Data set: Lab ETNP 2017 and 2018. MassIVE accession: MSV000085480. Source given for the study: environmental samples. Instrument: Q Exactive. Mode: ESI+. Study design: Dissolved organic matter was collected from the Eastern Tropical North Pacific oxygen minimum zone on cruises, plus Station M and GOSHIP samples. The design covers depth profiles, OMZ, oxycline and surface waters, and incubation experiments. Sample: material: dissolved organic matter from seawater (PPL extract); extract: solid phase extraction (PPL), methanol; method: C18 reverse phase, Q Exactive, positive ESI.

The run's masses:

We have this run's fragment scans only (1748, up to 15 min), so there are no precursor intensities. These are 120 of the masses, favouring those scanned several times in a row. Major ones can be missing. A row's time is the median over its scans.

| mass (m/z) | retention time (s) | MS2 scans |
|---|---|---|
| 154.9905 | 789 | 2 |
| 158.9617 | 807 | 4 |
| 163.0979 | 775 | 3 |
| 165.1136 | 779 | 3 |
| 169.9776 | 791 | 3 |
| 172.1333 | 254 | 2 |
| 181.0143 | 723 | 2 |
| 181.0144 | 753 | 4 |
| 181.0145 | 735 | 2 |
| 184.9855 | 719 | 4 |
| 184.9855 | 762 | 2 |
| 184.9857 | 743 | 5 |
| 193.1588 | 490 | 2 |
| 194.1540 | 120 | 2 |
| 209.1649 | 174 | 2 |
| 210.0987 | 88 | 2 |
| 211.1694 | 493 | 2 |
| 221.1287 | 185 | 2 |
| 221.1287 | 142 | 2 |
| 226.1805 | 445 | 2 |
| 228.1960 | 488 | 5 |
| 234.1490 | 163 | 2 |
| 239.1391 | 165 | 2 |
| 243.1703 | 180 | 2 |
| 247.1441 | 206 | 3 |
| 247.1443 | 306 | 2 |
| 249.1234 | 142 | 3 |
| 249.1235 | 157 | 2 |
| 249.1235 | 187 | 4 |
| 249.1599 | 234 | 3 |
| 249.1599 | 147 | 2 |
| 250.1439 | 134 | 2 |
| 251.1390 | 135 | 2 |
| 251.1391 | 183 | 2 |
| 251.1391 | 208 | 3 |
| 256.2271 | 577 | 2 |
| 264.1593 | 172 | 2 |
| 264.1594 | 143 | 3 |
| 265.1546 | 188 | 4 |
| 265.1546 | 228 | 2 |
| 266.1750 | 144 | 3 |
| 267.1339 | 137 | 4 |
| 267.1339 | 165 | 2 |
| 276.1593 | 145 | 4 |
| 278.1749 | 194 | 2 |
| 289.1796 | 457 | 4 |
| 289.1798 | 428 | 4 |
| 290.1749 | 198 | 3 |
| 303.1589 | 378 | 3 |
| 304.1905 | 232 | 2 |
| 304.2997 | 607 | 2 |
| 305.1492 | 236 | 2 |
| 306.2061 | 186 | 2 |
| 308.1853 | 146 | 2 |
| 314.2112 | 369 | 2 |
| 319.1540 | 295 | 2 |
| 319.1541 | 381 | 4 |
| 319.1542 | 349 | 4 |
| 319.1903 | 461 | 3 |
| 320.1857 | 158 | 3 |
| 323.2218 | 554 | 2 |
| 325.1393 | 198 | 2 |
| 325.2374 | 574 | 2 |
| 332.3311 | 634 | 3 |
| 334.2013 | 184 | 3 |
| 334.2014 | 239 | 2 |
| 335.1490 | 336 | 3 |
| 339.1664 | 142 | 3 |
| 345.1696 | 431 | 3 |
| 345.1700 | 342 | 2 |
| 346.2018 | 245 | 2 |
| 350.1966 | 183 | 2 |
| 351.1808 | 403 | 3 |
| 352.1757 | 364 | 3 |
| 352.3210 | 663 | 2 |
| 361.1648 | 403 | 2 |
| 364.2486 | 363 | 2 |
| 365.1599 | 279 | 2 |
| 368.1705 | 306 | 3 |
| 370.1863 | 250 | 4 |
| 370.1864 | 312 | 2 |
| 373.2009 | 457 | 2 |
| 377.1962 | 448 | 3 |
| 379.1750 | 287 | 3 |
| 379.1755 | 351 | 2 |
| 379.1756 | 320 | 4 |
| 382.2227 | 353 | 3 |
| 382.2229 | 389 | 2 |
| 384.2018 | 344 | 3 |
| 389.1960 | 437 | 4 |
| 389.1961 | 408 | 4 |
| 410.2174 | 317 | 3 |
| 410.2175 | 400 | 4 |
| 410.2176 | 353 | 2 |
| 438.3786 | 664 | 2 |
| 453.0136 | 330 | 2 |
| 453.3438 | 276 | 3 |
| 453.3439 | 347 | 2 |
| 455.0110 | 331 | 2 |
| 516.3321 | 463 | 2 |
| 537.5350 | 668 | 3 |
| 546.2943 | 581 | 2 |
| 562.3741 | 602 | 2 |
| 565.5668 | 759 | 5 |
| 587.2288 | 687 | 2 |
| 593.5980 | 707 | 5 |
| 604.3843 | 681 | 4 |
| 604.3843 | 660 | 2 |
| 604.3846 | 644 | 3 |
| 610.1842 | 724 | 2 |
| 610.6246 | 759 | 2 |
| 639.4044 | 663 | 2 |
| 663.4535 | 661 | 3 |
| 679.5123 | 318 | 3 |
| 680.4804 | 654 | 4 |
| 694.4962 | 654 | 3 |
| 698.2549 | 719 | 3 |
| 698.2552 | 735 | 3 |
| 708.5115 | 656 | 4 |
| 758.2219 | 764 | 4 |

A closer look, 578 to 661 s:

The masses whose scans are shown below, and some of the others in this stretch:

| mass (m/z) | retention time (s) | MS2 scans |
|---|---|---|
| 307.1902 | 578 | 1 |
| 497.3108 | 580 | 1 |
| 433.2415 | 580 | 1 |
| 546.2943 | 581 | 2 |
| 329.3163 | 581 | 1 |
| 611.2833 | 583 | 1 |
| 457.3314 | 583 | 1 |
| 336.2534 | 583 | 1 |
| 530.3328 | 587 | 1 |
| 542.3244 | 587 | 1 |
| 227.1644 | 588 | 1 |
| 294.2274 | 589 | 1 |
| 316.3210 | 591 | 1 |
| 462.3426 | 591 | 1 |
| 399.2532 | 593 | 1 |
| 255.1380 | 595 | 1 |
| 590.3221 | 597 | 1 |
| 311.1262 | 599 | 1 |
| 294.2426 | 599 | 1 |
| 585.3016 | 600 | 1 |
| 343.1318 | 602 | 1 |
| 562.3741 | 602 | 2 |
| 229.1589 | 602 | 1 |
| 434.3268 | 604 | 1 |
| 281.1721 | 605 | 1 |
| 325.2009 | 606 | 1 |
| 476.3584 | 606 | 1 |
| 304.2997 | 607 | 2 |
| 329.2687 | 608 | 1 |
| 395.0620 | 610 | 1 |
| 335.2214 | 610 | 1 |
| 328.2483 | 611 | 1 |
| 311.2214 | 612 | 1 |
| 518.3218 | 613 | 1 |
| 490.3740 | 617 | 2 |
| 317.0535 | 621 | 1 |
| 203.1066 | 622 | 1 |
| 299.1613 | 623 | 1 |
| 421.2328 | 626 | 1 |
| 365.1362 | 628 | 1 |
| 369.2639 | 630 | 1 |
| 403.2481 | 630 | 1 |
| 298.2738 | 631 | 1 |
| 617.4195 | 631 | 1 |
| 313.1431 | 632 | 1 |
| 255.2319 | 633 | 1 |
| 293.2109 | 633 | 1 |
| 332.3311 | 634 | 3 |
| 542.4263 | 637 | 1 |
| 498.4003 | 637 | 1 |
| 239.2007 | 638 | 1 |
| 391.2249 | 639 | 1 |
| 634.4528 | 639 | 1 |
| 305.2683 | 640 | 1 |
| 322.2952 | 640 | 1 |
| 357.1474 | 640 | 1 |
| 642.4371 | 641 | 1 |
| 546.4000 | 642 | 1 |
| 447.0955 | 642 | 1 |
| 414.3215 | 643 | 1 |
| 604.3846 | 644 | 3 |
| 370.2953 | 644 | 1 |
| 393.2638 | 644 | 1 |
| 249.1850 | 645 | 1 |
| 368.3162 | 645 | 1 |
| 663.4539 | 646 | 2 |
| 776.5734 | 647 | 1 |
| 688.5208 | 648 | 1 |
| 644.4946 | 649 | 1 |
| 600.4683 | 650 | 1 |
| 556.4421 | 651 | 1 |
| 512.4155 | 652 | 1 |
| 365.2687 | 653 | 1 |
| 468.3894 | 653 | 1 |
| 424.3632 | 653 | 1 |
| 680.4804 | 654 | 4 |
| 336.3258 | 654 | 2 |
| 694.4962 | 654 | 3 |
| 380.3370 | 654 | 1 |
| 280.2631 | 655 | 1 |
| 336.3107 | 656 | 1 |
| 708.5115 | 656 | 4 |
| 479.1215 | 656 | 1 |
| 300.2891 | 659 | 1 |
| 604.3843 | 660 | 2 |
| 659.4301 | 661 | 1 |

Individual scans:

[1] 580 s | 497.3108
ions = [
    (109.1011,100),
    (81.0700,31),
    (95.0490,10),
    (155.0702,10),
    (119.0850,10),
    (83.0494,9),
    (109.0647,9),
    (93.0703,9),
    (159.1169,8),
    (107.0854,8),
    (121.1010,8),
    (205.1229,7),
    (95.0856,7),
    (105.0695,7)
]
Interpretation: Ion C27H45O8+, likely [M+H]+ of C27H44O8; structure open.
Fragment ions: 81.0700 C6H9+; 83.0494 C5H7O+; 93.0703 C7H9+; 95.0490 C6H7O+; 95.0856 C7H11+; 105.0695 C8H9+; 107.0854 C8H11+; 109.0647 C7H9O+; 109.1011 C8H13+; 119.0850 C9H11+; 121.1010 C9H13+; 155.0702 C8H11O3+; 159.1169 C12H15+; 205.1229 C13H17O2+

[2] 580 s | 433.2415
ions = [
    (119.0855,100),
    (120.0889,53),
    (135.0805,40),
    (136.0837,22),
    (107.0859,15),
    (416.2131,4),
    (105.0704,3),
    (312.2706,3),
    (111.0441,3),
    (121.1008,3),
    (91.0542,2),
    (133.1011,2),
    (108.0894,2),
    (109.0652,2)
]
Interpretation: By mass alone: 135.0805 C9H11O+, 119.0855 C9H11+, 107.0859 C8H11+. No formula scored well. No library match.

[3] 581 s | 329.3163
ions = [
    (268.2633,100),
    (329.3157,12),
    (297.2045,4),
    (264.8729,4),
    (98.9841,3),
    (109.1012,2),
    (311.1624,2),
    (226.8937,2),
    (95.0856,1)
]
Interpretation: [M+H]+ of C19H40N2O2; a weak lead is N,N-dimethyl-3-(tetradecanoylamino)propan-1-amine oxide, CCCCCCCCCCCCCC(=O)NCCC[N+](C)(C)[O-] or something close to it. Class: Fatty Acyls.
Fragment ions: 268.2633 C17H34NO+; 329.3157 C19H41N2O2+ precursor

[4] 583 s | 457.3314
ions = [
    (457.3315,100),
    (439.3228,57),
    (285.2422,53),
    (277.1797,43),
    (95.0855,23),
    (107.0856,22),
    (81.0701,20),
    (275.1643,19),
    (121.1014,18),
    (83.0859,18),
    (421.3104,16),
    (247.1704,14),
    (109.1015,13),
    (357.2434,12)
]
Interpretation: The ion is C29H45O4+.
Fragment ions: 81.0701 C6H9+; 83.0859 C6H11+; 95.0855 C7H11+; 107.0856 C8H11+; 109.1015 C8H13+; 121.1014 C9H13+; 275.1643 C17H23O3+; 277.1797 C17H25O3+; 285.2422 C17H33O3+; 357.2434 C23H33O3+; 421.3104 C29H41O2+; 457.3315 C29H45O4+ precursor
Structure candidates for C29H44O4 [M+H]+, most likely first: 0.19 C=C(CCC(C)C1CCC2C3=C(C(=O)C(O)C21C)C1(C)CCC(O)C(C)C1CC3=O)C(C)C; 0.06 CC(C)=CCCC1=C2C(CC3(C)C2CC(O)C2C4(C)CCC(O)C(C)C4CCC23C)OC1=O; 0.04 C=C(CCC1(C)OC2OCCC1C21CCC2C3(C)CCC(=O)CC3CC3OC32C1C)C(C)C; 0.71 none of these

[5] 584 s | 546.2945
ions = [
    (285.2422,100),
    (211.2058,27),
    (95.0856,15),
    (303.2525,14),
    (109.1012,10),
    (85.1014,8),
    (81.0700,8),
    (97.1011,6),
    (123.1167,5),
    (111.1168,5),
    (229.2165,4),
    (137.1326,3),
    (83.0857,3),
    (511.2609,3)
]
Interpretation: Tentatively the lipid SQMG 14:0 (C23H44O11S, [M+NH4]+).
Fragment ions: 81.0700 C6H9+; 85.1014 C6H13+; 95.0856 C7H11+; 97.1011 C7H13+; 109.1012 C8H13+; 111.1168 C8H15+; 123.1167 C9H15+; 211.2058 C14H27O+; 229.2165 C14H29O2+; 285.2422 C17H33O3+; 303.2525 C17H35O4+

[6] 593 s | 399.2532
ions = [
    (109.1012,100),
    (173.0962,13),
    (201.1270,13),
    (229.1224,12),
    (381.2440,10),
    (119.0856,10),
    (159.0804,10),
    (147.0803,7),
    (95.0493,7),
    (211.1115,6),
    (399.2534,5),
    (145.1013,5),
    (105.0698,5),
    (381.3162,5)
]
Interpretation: The ion is C25H35O4+. Class: Prenol lipids.
Fragment ions: 95.0493 C6H7O+; 105.0698 C8H9+; 109.1012 C8H13+; 119.0856 C9H11+; 145.1013 C11H13+; 147.0803 C10H11O+; 159.0804 C11H11O+; 173.0962 C12H13O+; 201.1270 C14H17O+; 211.1115 C15H15O+; 229.1224 C15H17O2+; 399.2534 C25H35O4+ precursor

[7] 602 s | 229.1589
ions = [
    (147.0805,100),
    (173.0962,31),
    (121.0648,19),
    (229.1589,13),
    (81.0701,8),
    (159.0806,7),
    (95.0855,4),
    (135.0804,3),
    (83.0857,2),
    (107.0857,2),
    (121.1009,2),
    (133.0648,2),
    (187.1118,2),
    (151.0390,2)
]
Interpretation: The ion is C16H21O+.
Fragment ions: 81.0701 C6H9+; 95.0855 C7H11+; 121.0648 C8H9O+; 147.0805 C10H11O+; 159.0806 C11H11O+; 173.0962 C12H13O+; 229.1589 C16H21O+ precursor

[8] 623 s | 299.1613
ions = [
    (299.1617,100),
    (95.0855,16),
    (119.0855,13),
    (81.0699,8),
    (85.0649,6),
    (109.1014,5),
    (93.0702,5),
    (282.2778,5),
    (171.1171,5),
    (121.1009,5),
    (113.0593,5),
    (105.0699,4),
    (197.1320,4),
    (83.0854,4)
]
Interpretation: The ion is C17H24NaO3+. Another ion of the same compound would help confirm this.
Fragment ions: 81.0699 C6H9+; 83.0854 C6H11+; 85.0649 C5H9O+; 93.0702 C7H9+; 95.0855 C7H11+; 105.0699 C8H9+; 109.1014 C8H13+; 113.0593 C6H9O2+; 119.0855 C9H11+; 121.1009 C9H13+; 171.1171 C13H15+; 197.1320 C15H17+; 299.1617 C17H24NaO3+ precursor

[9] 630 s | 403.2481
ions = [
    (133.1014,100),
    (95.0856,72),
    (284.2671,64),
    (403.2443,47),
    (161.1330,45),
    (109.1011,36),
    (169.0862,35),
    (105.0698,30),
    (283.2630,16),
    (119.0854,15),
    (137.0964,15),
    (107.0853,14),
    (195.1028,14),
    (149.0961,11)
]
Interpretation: The ion is C24H35O5+. A better scan would help confirm this.
Fragment ions: 95.0856 C7H11+; 105.0698 C8H9+; 107.0853 C8H11+; 109.1011 C8H13+; 119.0854 C9H11+; 133.1014 C10H13+; 137.0964 C9H13O+; 149.0961 C10H13O+; 161.1330 C12H17+; 169.0862 C9H13O3+; 403.2443 C24H35O5+ precursor
Structure candidates for C24H34O5 [M+H]+, most likely first: 0.21 Gamabufotalin, CC12CCC(O)CC1CCC1C2C(O)CC2(C)C(c3ccc(=O)oc3)CCC12O; 0.79 none of these

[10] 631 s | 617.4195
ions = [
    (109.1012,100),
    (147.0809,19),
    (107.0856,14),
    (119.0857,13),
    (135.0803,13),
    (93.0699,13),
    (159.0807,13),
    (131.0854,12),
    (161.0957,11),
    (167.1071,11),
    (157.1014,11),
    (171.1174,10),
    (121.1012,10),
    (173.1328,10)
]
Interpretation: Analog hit: Fucoxanthin | CC(=O)OC1CC(C)(C)C(=C=CC(C)=CC=CC(C)=CC=CC=C(C)C=CC=C(C)C(=O)CC23OC2(C)CC(O)CC3(C)C)C(C)(O)C1 | [M+H]+ | delta -42.0106 | -C2H2O. Ion C40H57O5+, neutral C40H56O5. The link is tentative.
Fragment ions: 93.0699 C7H9+; 107.0856 C8H11+; 109.1012 C8H13+; 119.0857 C9H11+; 121.1012 C9H13+; 131.0854 C10H11+; 135.0803 C9H11O+; 147.0809 C10H11O+; 157.1014 C12H13+; 159.0807 C11H11O+; 161.0957 C11H13O+; 171.1174 C13H15+; 173.1328 C13H17+

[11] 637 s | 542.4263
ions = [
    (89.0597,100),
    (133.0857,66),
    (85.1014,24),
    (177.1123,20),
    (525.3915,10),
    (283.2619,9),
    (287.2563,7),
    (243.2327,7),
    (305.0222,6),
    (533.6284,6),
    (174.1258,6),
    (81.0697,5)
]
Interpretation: Ion C27H60NO9+, likely [M+NH4]+ of C27H56O9; structure open. Class: Organooxygen compounds.
Fragment ions: 81.0697 C6H9+; 85.1014 C6H13+; 89.0597 C4H9O2+; 133.0857 C6H13O3+; 177.1123 C8H17O4+; 243.2327 C15H31O2+

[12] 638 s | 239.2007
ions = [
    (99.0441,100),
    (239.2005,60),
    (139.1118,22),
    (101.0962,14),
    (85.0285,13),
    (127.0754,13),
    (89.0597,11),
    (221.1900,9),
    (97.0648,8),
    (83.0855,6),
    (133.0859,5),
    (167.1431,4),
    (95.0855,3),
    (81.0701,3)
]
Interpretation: The ion is C15H27O2+.
Fragment ions: 83.0855 C6H11+; 85.0285 C4H5O2+; 97.0648 C6H9O+; 99.0441 C5H7O2+; 101.0962 C6H13O+; 127.0754 C7H11O2+; 139.1118 C9H15O+; 167.1431 C11H19O+; 221.1900 C15H25O+; 239.2005 C15H27O2+ precursor

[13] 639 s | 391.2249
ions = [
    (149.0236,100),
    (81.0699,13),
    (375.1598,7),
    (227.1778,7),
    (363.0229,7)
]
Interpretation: By mass alone: 81.0699 C6H9+. Candidate ion formulas, none certain: C19H36O6P+ 0.32. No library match.

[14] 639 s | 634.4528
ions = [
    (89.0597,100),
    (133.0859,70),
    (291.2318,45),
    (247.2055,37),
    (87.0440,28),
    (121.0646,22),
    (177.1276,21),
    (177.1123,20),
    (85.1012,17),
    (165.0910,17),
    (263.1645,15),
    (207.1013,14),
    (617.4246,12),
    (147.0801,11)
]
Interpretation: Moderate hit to Nonoxynol-9, CCCCCCCCCc1ccc(OCCOCCOCCOCCOCCOCCOCCOCCOCCO)cc1; C33H60O10 as [M+NH4]+. The formula is firmer than the structure. Compound class: Phenol ethers.
Fragment ions: 85.1012 C6H13+; 87.0440 C4H7O2+; 89.0597 C4H9O2+; 121.0646 C8H9O+; 133.0859 C6H13O3+; 147.0801 C10H11O+; 165.0910 C10H13O2+; 177.1123 C8H17O4+; 247.2055 C17H27O+; 291.2318 C19H31O2+; 617.4246 C33H61O10+

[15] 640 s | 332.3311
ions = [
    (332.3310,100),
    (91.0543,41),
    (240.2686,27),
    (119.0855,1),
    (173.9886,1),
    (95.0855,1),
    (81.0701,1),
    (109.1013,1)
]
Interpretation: The ion is C23H42N+. Class: Benzene and substituted derivatives.
Fragment ions: 91.0543 C7H7+; 240.2686 C16H34N+; 332.3310 C23H42N+ precursor

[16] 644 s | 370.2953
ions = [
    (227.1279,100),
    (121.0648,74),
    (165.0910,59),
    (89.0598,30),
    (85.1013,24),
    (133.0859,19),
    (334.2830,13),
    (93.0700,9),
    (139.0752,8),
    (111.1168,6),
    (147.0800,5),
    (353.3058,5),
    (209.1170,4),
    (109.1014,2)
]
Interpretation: Ion C21H40NO4+, likely [M+NH4]+ of C21H36O4; structure open. Class: Phenol ethers.
Fragment ions: 85.1013 C6H13+; 93.0700 C7H9+; 111.1168 C8H15+; 121.0648 C8H9O+; 139.0752 C8H11O2+; 147.0800 C10H11O+; 165.0910 C10H13O2+; 227.1279 C12H19O4+
Structure candidates for C21H36O4 [M+NH4]+, most likely first: 0.29 CCCCCCC(C)(C)c1ccc(OCCOCCOCCO)cc1; 0.71 none of these

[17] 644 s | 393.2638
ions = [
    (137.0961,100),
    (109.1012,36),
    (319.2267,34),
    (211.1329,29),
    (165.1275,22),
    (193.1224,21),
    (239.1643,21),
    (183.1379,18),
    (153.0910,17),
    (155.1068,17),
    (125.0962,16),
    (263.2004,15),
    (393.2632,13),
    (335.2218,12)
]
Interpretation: The ion is C23H37O5+.
Fragment ions: 109.1012 C8H13+; 125.0962 C8H13O+; 137.0961 C9H13O+; 153.0910 C9H13O2+; 155.1068 C9H15O2+; 165.1275 C11H17O+; 183.1379 C11H19O2+; 193.1224 C12H17O2+; 211.1329 C12H19O3+; 239.1643 C14H23O3+; 263.2004 C17H27O2+; 319.2267 C20H31O3+; 335.2218 C20H31O4+; 393.2632 C23H37O5+ precursor

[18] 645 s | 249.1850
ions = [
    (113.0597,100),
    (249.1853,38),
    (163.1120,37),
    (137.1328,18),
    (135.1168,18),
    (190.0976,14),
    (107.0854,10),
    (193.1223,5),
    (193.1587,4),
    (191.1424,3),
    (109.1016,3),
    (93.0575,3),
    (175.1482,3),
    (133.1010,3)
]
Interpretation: The ion is C16H25O2+.
Fragment ions: 107.0854 C8H11+; 113.0597 C6H9O2+; 135.1168 C10H15+; 137.1328 C10H17+; 163.1120 C11H15O+; 193.1223 C12H17O2+; 193.1587 C13H21O+; 249.1853 C16H25O2+ precursor

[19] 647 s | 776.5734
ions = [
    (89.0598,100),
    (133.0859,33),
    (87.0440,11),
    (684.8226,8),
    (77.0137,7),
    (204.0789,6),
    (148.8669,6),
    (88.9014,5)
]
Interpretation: Tentative composition C38H82NO14+. Class: Organooxygen compounds.
Fragment ions: 87.0440 C4H7O2+; 89.0598 C4H9O2+; 133.0859 C6H13O3+
Structure candidates for C38H78O14 [M+NH4]+, most likely first: 0.42 CCCCCCCCCCCCOCCOCCOCCOCCOCCOCCOCCOCCOCCOCCOCCOCCOCCO; 0.58 none of these

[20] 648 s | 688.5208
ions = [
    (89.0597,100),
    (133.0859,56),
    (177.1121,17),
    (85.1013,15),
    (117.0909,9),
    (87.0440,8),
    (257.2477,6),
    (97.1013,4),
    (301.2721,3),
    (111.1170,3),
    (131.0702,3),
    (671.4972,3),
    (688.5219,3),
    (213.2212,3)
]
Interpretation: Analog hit: Polidocanol | CCCCCCCCCCCCOCCOCCOCCOCCOCCOCCOCCOCCOCCO | [M+NH4]+ | delta +88.0524 | +C4H8O2. That gives C34H70O12 ([M+NH4]+). The link is tentative.
Fragment ions: 85.1013 C6H13+; 87.0440 C4H7O2+; 89.0597 C4H9O2+; 97.1013 C7H13+; 111.1170 C8H15+; 117.0909 C6H13O2+; 131.0702 C6H11O3+; 133.0859 C6H13O3+; 177.1121 C8H17O4+; 213.2212 C14H29O+; 257.2477 C16H33O2+; 688.5219 C34H74NO12+ precursor

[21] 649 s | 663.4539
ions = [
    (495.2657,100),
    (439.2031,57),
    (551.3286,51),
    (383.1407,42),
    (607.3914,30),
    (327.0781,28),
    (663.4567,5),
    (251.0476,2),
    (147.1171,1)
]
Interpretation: [M+H]+ of Tris(2,4-di-tert-butylphenyl)phosphate (C42H63O4P); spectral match. CC(C)(C)c1ccc(OP(=O)(Oc2ccc(C(C)(C)C)cc2C(C)(C)C)Oc2ccc(C(C)(C)C)cc2C(C)(C)C)c(C(C)(C)C)c1 A positional isomer or stereoisomer could give the same spectrum. Belongs to Organic phosphoric acids and derivatives.
Fragment ions: 383.1407 C22H24O4P+; 439.2031 C26H32O4P+; 495.2657 C30H40O4P+; 551.3286 C34H48O4P+; 607.3914 C38H56O4P+; 663.4567 C42H64O4P+ precursor

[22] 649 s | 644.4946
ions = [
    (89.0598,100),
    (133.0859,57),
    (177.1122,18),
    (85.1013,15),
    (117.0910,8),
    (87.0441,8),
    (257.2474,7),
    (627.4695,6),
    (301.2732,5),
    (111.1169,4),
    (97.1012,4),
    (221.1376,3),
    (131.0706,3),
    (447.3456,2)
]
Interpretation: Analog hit: Polidocanol | CCCCCCCCCCCCOCCOCCOCCOCCOCCOCCOCCOCCOCCO | [M+NH4]+ | delta +44.0262 | +C2H4O. Formula C32H66O11, [M+NH4]+. Treat the relationship as a lead only.
Fragment ions: 85.1013 C6H13+; 87.0441 C4H7O2+; 89.0598 C4H9O2+; 97.1012 C7H13+; 111.1169 C8H15+; 117.0910 C6H13O2+; 131.0706 C6H11O3+; 133.0859 C6H13O3+; 177.1122 C8H17O4+; 221.1376 C10H21O5+; 257.2474 C16H33O2+; 301.2732 C18H37O3+; 627.4695 C32H67O11+

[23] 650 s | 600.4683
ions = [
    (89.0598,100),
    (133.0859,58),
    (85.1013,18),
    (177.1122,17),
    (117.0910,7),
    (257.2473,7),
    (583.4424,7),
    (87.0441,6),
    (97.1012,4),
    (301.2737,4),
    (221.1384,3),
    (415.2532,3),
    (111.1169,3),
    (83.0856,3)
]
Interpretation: [M+NH4]+ of C30H62O10; a weak lead is CCCCCCCCCCOCC(C)OCC(C)OCCOCCOCCOCCOCCOCCOCCO or something close to it. Class: Organooxygen compounds.
Fragment ions: 85.1013 C6H13+; 87.0441 C4H7O2+; 89.0598 C4H9O2+; 97.1012 C7H13+; 117.0910 C6H13O2+; 133.0859 C6H13O3+; 177.1122 C8H17O4+; 257.2473 C16H33O2+; 583.4424 C30H63O10+

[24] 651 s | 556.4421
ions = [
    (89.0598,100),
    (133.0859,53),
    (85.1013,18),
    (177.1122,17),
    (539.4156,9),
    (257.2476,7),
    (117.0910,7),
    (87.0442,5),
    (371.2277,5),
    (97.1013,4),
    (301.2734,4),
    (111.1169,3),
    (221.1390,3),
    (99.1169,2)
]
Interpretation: [M+NH4]+ of C28H58O9; a weak lead is Octaethylene glycol monododecyl ether, CCCCCCCCCCCCOCCOCCOCCOCCOCCOCCOCCOCCO or something close to it. Class: Organooxygen compounds.
Fragment ions: 85.1013 C6H13+; 87.0442 C4H7O2+; 89.0598 C4H9O2+; 97.1013 C7H13+; 117.0910 C6H13O2+; 133.0859 C6H13O3+; 177.1122 C8H17O4+; 257.2476 C16H33O2+; 371.2277 C16H35O9+; 539.4156 C28H59O9+

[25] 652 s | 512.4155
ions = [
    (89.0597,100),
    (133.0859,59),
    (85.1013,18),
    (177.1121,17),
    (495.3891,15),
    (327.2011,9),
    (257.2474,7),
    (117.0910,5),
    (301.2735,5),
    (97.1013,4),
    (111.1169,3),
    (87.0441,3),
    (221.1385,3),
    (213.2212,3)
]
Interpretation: Likely Dodecylheptaglycol, CCCCCCCCCCCCOCCOCCOCCOCCOCCOCCOCCO or a close isomer (C26H54O8, [M+NH4]+). Class: Organooxygen compounds.
Fragment ions: 85.1013 C6H13+; 89.0597 C4H9O2+; 97.1013 C7H13+; 117.0910 C6H13O2+; 133.0859 C6H13O3+; 177.1121 C8H17O4+; 257.2474 C16H33O2+; 327.2011 C14H31O8+; 495.3891 C26H55O8+

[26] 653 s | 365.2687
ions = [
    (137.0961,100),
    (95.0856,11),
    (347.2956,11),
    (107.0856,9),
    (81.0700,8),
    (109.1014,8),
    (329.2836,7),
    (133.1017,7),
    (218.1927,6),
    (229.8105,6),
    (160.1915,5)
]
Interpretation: Tentative composition C22H37O4+.
Fragment ions: 81.0700 C6H9+; 95.0856 C7H11+; 107.0856 C8H11+; 109.1014 C8H13+; 133.1017 C10H13+; 137.0961 C9H13O+
Structure candidates for C22H36O4 [M+H]+, most likely first: 0.16 C=CC(C)(O)CC(O)C=C(C)CC(C=C(C)CCC=C(C)C)OC(C)=O; 0.15 CC(=O)C1(O)C(C)CC2C3CCC4CC(O)CCC4(C)C3C(O)CC21C; 0.03 C=CC(C)(O)CCC=C(CO)CC(C=C(C)CCC=C(C)C)OC(C)=O (in silico); 0.66 none of these

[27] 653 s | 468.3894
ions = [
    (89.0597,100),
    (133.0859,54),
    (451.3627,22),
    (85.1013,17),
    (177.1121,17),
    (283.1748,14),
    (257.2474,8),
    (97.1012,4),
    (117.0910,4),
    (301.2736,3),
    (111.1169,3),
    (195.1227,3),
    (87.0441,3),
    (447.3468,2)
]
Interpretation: Ion C24H54NO7+, likely [M+NH4]+ of C24H50O7; structure open. Class: Organooxygen compounds.
Fragment ions: 85.1013 C6H13+; 257.2474 C16H33O2+; 283.1748 C12H27O7+; 451.3627 C24H51O7+
Structure candidates for C24H50O7 [M+NH4]+, most likely first: 0.38 Hexaethylene glycol monododecyl ether, CCCCCCCCCCCCOCCOCCOCCOCCOCCOCCO; 0.05 CCCCCCCCCCC(C)OCCOCCOCCOCCOCCOCCO (in silico); 0.57 none of these

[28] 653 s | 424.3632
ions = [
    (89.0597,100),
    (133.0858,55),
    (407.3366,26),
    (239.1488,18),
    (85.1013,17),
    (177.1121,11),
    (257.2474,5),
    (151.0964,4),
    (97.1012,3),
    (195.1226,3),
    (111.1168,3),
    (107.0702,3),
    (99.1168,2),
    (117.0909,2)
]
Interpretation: Likely Laureth-5, CCCCCCCCCCCCOCCOCCOCCOCCOCCO or a close isomer (C22H46O6, [M+NH4]+). Class: Organooxygen compounds.
Fragment ions: 85.1013 C6H13+; 239.1488 C10H23O6+; 407.3366 C22H47O6+

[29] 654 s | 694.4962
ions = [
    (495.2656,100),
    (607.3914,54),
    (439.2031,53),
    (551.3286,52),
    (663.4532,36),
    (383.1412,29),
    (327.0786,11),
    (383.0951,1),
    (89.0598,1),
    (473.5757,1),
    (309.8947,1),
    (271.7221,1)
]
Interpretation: Losses from the precursor: CH5N to 663.4532. Candidate ion formulas, none certain: C43H69NO4P+ 0.24. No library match.

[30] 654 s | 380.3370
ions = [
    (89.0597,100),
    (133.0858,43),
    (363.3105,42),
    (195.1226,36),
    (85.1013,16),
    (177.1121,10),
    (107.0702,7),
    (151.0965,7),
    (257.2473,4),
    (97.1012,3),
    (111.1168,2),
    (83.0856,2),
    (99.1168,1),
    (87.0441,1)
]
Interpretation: Likely 3,6,9,12-Tetraoxatetracosan-1-ol, CCCCCCCCCCCCOCCOCCOCCOCCO or a close isomer (C20H42O5, [M+NH4]+). Class: Organooxygen compounds.
Fragment ions: 85.1013 C6H13+; 107.0702 C4H11O3+; 151.0965 C6H15O4+; 195.1226 C8H19O5+; 363.3105 C20H43O5+

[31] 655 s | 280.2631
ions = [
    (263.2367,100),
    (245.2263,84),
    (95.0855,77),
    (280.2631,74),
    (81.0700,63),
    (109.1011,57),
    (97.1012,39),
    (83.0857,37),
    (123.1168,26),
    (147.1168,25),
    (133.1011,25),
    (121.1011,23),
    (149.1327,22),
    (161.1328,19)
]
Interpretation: Probably FA 18:2 amide, C18H33NO, as [M+H]+.
Fragment ions: 81.0700 C6H9+; 83.0857 C6H11+; 95.0855 C7H11+; 97.1012 C7H13+; 109.1011 C8H13+; 121.1011 C9H13+; 123.1168 C9H15+; 133.1011 C10H13+; 147.1168 C11H15+; 149.1327 C11H17+; 245.2263 C18H29+; 263.2367 C18H31O+; 280.2631 C18H34NO+ precursor

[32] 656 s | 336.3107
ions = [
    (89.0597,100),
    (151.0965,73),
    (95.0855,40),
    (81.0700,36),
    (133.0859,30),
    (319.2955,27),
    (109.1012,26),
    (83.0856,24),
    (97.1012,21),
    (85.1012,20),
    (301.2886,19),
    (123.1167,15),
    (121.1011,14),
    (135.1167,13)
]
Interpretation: Likely Triethylene Glycol Monododecyl Ether, CCCCCCCCCCCCOCCOCCOCCO or a close isomer (C18H38O4, [M+NH4]+). Class: Organooxygen compounds.
Fragment ions: 81.0700 C6H9+; 83.0856 C6H11+; 85.1012 C6H13+; 95.0855 C7H11+; 97.1012 C7H13+; 109.1012 C8H13+; 121.1011 C9H13+; 123.1167 C9H15+; 135.1167 C10H15+; 151.0965 C6H15O4+

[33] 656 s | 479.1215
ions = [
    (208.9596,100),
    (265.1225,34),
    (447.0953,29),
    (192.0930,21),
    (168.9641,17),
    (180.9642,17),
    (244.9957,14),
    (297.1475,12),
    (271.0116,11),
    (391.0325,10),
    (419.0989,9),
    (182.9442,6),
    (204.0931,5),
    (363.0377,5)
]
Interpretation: Ion C27H28BrO3+, likely [M+H]+ of C27H27BrO3; structure open.
Fragment ions: 168.9641 C7H6Br+; 180.9642 C8H6Br+; 182.9442 C7H4BrO+; 192.0930 C15H12+•; 208.9596 C9H6BrO+; 244.9957 C13H10Br+; 265.1225 C18H17O2+; 271.0116 C15H12Br+; 363.0377 C21H16BrO+; 391.0325 C22H16BrO2+; 447.0953 C26H24BrO2+

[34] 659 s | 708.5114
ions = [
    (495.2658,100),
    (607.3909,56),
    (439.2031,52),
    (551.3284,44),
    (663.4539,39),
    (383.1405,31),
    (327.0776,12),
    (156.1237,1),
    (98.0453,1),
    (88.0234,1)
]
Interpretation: Losses from the precursor: C2H7N to 663.4539. Candidate ion formulas, none certain: C44H71NO4P+ 0.14. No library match.

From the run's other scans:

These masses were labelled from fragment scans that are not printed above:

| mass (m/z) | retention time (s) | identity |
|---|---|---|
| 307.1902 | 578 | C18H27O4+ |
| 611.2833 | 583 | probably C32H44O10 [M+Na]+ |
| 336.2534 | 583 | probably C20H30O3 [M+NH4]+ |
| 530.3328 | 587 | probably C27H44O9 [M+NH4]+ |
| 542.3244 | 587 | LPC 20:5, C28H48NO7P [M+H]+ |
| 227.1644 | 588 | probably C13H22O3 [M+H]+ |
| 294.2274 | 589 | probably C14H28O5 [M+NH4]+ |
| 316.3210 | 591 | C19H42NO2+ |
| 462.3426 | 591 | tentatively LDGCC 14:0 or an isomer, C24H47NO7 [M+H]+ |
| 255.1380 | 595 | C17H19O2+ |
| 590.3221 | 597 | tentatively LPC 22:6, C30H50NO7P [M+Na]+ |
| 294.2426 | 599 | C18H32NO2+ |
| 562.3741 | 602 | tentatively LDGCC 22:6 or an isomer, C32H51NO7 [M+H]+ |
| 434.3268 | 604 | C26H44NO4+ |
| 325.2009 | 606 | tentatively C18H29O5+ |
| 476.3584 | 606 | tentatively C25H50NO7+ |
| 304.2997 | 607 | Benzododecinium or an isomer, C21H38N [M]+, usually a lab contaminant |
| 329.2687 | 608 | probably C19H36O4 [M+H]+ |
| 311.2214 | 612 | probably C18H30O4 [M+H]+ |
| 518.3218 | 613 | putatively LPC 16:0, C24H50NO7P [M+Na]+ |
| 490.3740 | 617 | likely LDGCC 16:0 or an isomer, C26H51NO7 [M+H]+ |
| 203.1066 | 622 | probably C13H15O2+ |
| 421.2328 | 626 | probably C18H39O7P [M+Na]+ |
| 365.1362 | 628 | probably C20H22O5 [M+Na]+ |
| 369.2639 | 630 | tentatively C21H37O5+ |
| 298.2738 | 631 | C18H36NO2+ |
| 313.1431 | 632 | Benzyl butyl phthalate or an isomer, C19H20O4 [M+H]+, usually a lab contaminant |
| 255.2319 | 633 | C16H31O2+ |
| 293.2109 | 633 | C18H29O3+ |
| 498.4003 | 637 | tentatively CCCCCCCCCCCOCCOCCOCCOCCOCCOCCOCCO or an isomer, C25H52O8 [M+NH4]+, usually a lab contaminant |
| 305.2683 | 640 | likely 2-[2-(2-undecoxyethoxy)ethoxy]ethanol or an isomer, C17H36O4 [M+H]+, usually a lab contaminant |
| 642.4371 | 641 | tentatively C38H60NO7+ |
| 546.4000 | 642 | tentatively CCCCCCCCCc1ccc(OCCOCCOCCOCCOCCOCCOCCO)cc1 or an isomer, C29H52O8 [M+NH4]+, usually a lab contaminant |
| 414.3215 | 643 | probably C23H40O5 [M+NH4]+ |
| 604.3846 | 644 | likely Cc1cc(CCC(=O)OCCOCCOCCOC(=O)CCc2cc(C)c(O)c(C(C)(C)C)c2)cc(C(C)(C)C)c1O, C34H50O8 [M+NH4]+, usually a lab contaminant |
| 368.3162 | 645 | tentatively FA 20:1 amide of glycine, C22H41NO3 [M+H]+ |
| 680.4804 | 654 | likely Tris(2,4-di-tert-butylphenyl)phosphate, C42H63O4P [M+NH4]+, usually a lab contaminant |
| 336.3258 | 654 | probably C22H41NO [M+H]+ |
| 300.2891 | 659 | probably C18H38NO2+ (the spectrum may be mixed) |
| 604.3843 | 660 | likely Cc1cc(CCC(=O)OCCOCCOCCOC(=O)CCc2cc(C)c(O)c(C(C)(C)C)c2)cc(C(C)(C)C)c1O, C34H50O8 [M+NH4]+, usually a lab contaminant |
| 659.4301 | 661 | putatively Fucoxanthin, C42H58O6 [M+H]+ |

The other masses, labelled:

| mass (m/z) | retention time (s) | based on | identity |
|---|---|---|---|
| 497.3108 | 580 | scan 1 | probably C27H44O8 [M+H]+ |
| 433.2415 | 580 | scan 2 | unlabelled |
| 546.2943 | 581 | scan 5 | tentatively SQMG 14:0, C23H44O11S [M+NH4]+ |
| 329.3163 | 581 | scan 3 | tentatively N,N-dimethyl-3-(tetradecanoylamino)propan-1-amine oxide or an isomer, C19H40N2O2 [M+H]+, usually a lab contaminant |
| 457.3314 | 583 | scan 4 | C29H45O4+ |
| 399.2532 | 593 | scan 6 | C25H35O4+ |
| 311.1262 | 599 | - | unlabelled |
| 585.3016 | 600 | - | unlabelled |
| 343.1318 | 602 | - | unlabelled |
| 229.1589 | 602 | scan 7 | C16H21O+ |
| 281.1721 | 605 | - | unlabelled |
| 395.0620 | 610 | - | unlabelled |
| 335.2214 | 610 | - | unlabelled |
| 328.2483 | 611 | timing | probably [M+NH4]+ of the molecule that gives 311.2214 (C18H30O4) |
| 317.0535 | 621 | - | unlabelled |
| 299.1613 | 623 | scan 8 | probably C17H24NaO3+ |
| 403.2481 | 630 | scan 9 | probably C24H35O5+ |
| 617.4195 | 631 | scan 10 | probably C40H56O5 [M+H]+ |
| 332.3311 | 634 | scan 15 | C23H42N+ |
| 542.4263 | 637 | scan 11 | probably C27H56O9 [M+NH4]+ |
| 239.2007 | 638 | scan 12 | C15H27O2+ |
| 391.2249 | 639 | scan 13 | unlabelled |
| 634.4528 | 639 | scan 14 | tentatively Nonoxynol-9 or an isomer, C33H60O10 [M+NH4]+, usually a lab contaminant |
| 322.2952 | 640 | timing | probably [M+NH4]+ of the molecule that gives 305.2683 (likely 2-[2-(2-undecoxyethoxy)ethoxy]ethanol or an isomer), usually a lab contaminant |
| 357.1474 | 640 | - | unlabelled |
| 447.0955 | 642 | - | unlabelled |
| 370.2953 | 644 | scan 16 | probably C21H36O4 [M+NH4]+ |
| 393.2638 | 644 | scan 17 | C23H37O5+ |
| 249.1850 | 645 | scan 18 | C16H25O2+ |
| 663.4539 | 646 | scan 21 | putatively Tris(2,4-di-tert-butylphenyl)phosphate, C42H63O4P [M+H]+, usually a lab contaminant |
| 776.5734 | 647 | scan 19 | tentatively C38H82NO14+ |
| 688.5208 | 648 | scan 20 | probably C34H70O12 [M+NH4]+, in a PEG-type series, so probably a contaminant |
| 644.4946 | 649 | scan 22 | probably C32H66O11 [M+NH4]+, in a PEG-type series, so probably a contaminant |
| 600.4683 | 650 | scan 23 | tentatively CCCCCCCCCCOCC(C)OCC(C)OCCOCCOCCOCCOCCOCCOCCO or an isomer, C30H62O10 [M+NH4]+, usually a lab contaminant |
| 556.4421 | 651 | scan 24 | tentatively Octaethylene glycol monododecyl ether or an isomer, C28H58O9 [M+NH4]+, usually a lab contaminant |
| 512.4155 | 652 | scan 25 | likely Dodecylheptaglycol or an isomer, C26H54O8 [M+NH4]+, usually a lab contaminant |
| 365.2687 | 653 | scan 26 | tentatively C22H37O4+ |
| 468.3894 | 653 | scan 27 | probably C24H50O7 [M+NH4]+, in a PEG-type series, so probably a contaminant |
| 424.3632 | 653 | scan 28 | likely Laureth-5 or an isomer, C22H46O6 [M+NH4]+, usually a lab contaminant |
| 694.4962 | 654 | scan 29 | unlabelled |
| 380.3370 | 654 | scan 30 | likely 3,6,9,12-Tetraoxatetracosan-1-ol or an isomer, C20H42O5 [M+NH4]+, usually a lab contaminant |
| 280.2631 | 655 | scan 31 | likely FA 18:2 amide, C18H33NO [M+H]+ |
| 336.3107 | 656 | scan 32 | likely Triethylene Glycol Monododecyl Ether or an isomer, C18H38O4 [M+NH4]+, usually a lab contaminant |
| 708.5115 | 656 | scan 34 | unlabelled |
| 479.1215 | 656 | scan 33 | probably C27H27BrO3 [M+H]+ |

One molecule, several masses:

- At 612 s, 2 masses probably come from one molecule, C18H30O4: 311.2214 [M+H]+ and 328.2483 [M+NH4]+.
- At 640 s, 2 masses probably come from one molecule, likely 2-[2-(2-undecoxyethoxy)ethoxy]ethanol or an isomer (C17H36O4), usually a lab contaminant: 305.2683 [M+H]+ and 322.2952 [M+NH4]+.